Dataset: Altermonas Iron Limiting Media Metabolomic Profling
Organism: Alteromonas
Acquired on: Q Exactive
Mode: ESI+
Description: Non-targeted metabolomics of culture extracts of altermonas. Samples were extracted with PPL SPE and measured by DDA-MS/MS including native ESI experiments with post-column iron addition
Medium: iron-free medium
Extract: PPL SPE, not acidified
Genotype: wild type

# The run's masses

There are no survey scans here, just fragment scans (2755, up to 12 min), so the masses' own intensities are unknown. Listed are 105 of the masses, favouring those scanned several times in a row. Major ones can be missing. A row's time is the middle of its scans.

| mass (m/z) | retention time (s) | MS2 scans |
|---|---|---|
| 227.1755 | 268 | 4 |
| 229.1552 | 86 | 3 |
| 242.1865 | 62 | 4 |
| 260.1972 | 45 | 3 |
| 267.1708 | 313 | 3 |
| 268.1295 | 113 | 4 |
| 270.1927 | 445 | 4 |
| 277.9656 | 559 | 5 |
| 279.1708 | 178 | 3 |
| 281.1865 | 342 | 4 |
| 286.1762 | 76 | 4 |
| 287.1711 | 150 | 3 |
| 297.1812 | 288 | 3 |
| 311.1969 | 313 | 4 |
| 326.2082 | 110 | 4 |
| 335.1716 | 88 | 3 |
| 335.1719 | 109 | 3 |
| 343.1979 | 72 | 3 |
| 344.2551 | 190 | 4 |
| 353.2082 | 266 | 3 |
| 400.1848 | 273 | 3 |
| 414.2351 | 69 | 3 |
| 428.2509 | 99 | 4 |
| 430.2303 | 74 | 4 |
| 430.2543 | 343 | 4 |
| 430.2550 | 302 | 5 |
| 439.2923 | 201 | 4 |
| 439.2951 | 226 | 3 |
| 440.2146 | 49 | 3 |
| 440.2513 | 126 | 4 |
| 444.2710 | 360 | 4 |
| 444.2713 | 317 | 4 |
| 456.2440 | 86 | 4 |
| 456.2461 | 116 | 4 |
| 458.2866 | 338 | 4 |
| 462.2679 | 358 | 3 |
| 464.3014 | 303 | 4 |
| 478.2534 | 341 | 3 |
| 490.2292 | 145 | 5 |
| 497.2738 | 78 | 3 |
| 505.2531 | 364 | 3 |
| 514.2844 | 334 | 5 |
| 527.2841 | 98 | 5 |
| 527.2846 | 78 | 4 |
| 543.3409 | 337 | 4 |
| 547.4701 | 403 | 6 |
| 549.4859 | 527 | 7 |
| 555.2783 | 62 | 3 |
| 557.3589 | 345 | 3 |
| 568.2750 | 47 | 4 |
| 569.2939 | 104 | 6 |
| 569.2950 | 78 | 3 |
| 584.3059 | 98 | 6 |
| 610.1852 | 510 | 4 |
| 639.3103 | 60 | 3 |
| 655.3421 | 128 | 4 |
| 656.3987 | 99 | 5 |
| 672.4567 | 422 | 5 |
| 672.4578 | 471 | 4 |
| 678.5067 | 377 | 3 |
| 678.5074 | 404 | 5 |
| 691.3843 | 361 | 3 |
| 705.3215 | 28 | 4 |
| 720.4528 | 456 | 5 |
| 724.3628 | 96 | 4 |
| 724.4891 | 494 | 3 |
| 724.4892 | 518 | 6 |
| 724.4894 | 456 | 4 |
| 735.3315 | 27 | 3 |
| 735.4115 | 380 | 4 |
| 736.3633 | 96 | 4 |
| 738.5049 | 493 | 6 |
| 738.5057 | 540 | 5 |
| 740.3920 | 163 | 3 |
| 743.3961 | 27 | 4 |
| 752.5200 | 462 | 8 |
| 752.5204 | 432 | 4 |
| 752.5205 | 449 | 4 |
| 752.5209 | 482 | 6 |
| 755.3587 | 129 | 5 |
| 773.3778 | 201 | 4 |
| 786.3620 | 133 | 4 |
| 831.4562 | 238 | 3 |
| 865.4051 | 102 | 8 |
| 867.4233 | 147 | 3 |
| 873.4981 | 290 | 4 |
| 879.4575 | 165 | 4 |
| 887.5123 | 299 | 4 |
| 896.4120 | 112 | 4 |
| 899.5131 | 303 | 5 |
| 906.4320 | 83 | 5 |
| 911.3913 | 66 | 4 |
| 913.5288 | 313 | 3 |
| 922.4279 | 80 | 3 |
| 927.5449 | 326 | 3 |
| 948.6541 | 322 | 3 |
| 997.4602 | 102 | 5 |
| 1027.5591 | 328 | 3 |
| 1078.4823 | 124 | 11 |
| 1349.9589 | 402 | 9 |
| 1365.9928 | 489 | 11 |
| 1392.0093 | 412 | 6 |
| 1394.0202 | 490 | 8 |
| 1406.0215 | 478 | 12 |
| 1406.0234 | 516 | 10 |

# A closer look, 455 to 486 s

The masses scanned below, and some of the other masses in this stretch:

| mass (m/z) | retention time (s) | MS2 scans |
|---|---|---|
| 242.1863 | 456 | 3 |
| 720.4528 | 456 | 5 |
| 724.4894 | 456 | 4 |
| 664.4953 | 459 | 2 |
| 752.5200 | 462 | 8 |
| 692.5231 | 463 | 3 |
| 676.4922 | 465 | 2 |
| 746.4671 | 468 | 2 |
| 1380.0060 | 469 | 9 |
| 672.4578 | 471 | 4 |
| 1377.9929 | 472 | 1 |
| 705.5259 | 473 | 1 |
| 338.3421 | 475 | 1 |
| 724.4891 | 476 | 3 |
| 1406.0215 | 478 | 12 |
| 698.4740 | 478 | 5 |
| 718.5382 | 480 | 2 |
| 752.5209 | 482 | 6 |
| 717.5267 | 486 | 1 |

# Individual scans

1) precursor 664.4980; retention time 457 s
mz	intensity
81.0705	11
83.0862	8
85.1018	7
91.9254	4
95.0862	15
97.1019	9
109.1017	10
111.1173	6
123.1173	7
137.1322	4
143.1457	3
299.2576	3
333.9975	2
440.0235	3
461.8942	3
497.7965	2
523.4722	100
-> Low-mass fragments fit 123.1173 C9H15+, 111.1173 C8H15+, 109.1017 C8H13+, 97.1019 C7H13+, 95.0862 C7H11+, 85.1018 C6H13+, 83.0862 C6H11+, 81.0705 C6H9+. Tentative formulas, best first: C35H70NO10+ 0.21.

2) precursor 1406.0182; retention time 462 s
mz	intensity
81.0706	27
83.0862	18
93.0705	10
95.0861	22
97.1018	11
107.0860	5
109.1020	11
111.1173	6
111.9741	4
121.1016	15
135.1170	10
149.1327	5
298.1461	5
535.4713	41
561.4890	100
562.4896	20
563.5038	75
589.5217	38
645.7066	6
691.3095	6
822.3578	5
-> Ion formula C74H148N2NaO16P2+; adduct and structure open. Another ion of the same compound would help confirm this. Much of the strong signal is not assigned to this ion.

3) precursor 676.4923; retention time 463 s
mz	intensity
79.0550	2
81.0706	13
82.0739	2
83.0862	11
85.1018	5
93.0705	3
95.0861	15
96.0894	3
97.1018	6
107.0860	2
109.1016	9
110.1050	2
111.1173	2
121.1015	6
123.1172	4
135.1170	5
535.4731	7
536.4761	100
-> Ion formula C36H71NO8P+; adduct and structure open.

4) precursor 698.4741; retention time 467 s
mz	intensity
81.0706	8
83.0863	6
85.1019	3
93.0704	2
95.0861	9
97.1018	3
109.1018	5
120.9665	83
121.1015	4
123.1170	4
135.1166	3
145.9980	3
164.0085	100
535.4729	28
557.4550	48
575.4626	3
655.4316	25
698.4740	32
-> Ion C36H70NNaO8P+, likely [M+Na]+ of C36H70NO8P; structure open. (p = 0.96). Likely class: Glycerophospholipids.
Annotated peaks:
81.0706 C6H9+
83.0863 C6H11+
95.0861 C7H11+
109.1018 C8H13+
121.1015 C9H13+
164.0085 C2H8NNaO4P+
535.4729 C34H63O4+
557.4550 C34H62NaO4+
655.4316 C34H65NaO8P+ (loss of C2H5N)
698.4740 precursor

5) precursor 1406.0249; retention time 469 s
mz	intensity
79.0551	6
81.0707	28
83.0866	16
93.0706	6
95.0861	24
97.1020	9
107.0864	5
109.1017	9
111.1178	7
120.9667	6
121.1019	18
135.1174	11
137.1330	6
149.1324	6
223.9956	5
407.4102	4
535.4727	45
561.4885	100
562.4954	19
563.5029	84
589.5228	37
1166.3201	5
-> Ion formula C74H148N2NaO16P2+; adduct and structure open. Another ion of the same compound would help confirm this. Much of the strong signal is not assigned to this ion.

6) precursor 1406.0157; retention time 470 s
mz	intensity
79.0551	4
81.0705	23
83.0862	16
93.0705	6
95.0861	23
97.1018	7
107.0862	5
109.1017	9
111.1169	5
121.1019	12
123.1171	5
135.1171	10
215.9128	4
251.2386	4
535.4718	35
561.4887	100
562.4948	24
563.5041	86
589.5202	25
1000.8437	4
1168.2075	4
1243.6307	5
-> Ion formula C74H148N2NaO16P2+; adduct and structure open. Another ion of the same compound would help confirm this. Much of the strong signal is not assigned to this ion.

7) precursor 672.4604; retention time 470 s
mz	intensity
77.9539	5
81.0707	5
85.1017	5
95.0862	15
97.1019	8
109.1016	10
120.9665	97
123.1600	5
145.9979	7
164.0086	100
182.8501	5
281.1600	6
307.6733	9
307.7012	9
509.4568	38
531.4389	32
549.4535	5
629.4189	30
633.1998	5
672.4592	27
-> [M+Na]+ of PE 29:0, C34H68NO8P. (p = 0.98).
Annotated peaks:
81.0707 C6H9+
85.1017 C6H13+
95.0862 C7H11+
97.1019 C7H13+
109.1016 C8H13+
145.9979 C2H6NNaO3P+
164.0086 C2H8NNaO4P+
531.4389 C32H60NaO4+
672.4592 precursor

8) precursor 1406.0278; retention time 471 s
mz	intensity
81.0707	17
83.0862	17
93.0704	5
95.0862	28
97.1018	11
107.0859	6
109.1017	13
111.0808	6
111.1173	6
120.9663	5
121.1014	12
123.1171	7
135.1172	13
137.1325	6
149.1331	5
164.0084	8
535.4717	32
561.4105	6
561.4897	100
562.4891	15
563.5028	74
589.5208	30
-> Ion formula C74H148N2NaO16P2+; adduct and structure open. Another ion of the same compound would help confirm this. Much of the strong signal is not assigned to this ion.

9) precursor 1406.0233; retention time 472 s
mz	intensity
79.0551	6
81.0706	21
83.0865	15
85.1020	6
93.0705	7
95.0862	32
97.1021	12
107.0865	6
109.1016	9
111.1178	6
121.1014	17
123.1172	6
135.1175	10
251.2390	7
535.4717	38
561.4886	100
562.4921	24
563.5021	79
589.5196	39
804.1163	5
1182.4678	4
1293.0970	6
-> Ion formula C74H148N2NaO16P2+; adduct and structure open. Another ion of the same compound would help confirm this. Much of the strong signal is not assigned to this ion.

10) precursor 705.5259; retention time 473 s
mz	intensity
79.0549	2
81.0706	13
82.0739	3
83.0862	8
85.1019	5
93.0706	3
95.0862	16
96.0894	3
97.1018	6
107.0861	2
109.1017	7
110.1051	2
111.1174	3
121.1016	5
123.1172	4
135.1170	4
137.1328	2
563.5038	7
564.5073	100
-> Ion formula C38H75NO8P+; adduct and structure open. What was isolated is the M+1 isotope of that ion.

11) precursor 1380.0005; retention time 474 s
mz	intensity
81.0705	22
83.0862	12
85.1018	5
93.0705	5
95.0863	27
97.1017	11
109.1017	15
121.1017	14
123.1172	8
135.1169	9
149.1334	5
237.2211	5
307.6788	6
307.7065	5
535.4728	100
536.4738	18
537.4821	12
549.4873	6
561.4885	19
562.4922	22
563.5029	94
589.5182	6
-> Low-mass fragments fit 135.1169 C10H15+, 123.1172 C9H15+, 121.1017 C9H13+, 109.1017 C8H13+, 97.1017 C7H13+, 95.0863 C7H11+, 83.0862 C6H11+, 81.0705 C6H9+.

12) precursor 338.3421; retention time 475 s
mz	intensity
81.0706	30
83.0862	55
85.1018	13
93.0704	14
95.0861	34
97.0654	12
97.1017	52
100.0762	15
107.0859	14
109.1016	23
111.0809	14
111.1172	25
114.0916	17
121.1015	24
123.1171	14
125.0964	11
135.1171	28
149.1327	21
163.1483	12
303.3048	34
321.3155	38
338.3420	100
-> Ion C22H44NO+, likely [M+H]+ of C22H43NO; structure open. (p = 0.96). Likely class: Fatty Acyls.
Annotated peaks:
81.0706 C6H9+
83.0862 C6H11+
85.1018 C6H13+
93.0704 C7H9+
95.0861 C7H11+
97.0654 C6H9O+
97.1017 C7H13+
100.0762 C5H10NO+
107.0859 C8H11+
109.1016 C8H13+
111.0809 C7H11O+
111.1172 C8H15+
114.0916 C6H12NO+
121.1015 C9H13+
123.1171 C9H15+
125.0964 C8H13O+
135.1171 C10H15+
149.1327 C11H17+
163.1483 C12H19+
303.3048 C22H39+ (loss of H2O + NH3)
321.3155 C22H41O+ (loss of NH3)
338.3420 precursor

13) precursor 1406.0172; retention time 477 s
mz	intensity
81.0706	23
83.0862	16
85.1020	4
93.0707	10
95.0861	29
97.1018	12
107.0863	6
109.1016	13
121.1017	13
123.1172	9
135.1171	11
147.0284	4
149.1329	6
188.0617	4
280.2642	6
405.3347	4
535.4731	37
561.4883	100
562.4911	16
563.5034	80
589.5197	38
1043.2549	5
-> Ion formula C74H148N2NaO16P2+; adduct and structure open. Another ion of the same compound would help confirm this. Much of the strong signal is not assigned to this ion.

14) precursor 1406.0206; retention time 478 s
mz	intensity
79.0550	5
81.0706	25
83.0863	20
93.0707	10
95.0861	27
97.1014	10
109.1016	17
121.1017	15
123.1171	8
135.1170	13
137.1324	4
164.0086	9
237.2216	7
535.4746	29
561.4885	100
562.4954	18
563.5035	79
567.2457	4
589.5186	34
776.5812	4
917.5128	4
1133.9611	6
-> Ion formula C74H148N2NaO16P2+; adduct and structure open. Another ion of the same compound would help confirm this. Much of the strong signal is not assigned to this ion.

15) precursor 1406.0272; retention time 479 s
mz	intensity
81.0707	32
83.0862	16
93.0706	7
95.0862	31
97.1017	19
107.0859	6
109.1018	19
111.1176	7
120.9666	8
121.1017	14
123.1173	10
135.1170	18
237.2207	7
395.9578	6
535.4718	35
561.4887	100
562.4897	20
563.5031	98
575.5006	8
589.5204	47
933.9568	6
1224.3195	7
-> Ion formula probably C74H148N2NaO16P2+. Another ion of the same compound would help confirm this. Much of the strong signal is not assigned to this ion.

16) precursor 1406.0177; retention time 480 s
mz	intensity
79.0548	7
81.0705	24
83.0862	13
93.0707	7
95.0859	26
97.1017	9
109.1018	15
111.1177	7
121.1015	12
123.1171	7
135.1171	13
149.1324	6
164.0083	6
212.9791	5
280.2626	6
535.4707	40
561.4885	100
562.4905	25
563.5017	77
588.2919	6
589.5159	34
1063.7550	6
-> Ion formula C74H148N2NaO16P2+; adduct and structure open. Another ion of the same compound would help confirm this. Much of the strong signal is not assigned to this ion.

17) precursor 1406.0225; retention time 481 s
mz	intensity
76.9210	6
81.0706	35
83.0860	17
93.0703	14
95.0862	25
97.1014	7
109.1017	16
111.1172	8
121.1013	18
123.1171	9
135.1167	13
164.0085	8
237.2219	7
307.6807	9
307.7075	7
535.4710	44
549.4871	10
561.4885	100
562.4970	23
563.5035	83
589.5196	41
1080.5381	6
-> Ion formula C74H148N2NaO16P2+; adduct and structure open. Another ion of the same compound would help confirm this. Much of the strong signal is not assigned to this ion.

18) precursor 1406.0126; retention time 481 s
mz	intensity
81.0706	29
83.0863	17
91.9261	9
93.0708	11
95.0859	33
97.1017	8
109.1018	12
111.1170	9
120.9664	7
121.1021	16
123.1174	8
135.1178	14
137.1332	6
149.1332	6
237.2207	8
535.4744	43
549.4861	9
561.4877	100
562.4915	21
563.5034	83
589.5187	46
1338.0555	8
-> Low-mass fragments fit 149.1332 C11H17+, 137.1332 C10H17+, 123.1174 C9H15+, 111.1170 C8H15+, 109.1018 C8H13+, 97.1017 C7H13+, 95.0859 C7H11+, 81.0706 C6H9+.

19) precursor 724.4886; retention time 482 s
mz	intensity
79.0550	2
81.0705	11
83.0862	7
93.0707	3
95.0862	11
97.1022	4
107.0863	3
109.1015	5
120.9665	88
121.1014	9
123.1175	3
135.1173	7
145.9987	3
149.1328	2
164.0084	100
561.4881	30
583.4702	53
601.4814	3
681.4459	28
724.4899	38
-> Ion C38H72NNaO8P+, likely [M+Na]+ of C38H72NO8P; structure open. (p = 0.99). Likely class: Glycerophospholipids.
Annotated peaks:
81.0705 C6H9+
83.0862 C6H11+
95.0862 C7H11+
97.1022 C7H13+
109.1015 C8H13+
121.1014 C9H13+
135.1173 C10H15+
164.0084 C2H8NNaO4P+
583.4702 C36H64NaO4+
681.4459 C36H67NaO8P+ (loss of C2H5N)
724.4899 precursor

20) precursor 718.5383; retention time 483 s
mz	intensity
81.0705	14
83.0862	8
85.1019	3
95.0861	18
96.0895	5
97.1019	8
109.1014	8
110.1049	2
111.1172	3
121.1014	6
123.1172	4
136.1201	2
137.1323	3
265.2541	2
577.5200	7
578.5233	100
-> Ion formula C39H77NO8P+; adduct and structure open.

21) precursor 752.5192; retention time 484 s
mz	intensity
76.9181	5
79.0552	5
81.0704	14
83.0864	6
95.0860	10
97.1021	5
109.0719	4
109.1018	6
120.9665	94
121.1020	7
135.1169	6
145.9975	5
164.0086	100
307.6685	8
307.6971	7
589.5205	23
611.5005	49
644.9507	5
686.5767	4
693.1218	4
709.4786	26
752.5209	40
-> Ion C40H76NNaO8P+, likely [M+Na]+ of C40H76NO8P; structure open. (p = 0.93). Likely class: Glycerophospholipids.
Annotated peaks:
79.0552 C6H7+
81.0704 C6H9+
83.0864 C6H11+
95.0860 C7H11+
97.1021 C7H13+
109.1018 C8H13+
121.1020 C9H13+
135.1169 C10H15+
145.9975 C2H6NNaO3P+
164.0086 C2H8NNaO4P+
589.5205 C38H69O4+
611.5005 C38H68NaO4+
709.4786 C38H71NaO8P+ (loss of C2H5N)
752.5209 precursor

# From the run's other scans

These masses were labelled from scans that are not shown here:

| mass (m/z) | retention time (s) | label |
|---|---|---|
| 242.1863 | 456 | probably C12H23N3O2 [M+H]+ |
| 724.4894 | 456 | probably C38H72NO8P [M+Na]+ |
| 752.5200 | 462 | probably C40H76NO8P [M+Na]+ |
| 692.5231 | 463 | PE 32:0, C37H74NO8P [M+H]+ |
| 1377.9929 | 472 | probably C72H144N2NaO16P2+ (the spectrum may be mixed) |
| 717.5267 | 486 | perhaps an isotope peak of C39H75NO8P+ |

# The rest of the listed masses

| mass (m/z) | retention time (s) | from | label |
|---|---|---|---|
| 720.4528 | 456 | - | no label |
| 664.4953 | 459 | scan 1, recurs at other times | no label (perhaps background, or a peak's tail) |
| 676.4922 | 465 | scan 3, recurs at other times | probably C36H71NO8P+ (perhaps background, or a peak's tail) |
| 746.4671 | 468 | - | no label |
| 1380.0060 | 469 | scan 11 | no label |
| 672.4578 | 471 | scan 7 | PE 29:0, C34H68NO8P [M+Na]+ |
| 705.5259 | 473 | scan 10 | perhaps an isotope peak of C38H75NO8P+ |
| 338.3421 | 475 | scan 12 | probably C22H43NO [M+H]+ |
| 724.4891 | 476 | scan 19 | probably C38H72NO8P [M+Na]+ |
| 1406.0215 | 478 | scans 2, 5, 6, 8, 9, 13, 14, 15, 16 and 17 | probably C74H148N2NaO16P2+ (the spectrum may be mixed) |
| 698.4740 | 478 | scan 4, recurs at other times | probably C36H70NO8P [M+Na]+ (perhaps background, or a peak's tail) |
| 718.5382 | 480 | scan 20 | probably C39H77NO8P+ |
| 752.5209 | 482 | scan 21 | probably C40H76NO8P [M+Na]+ |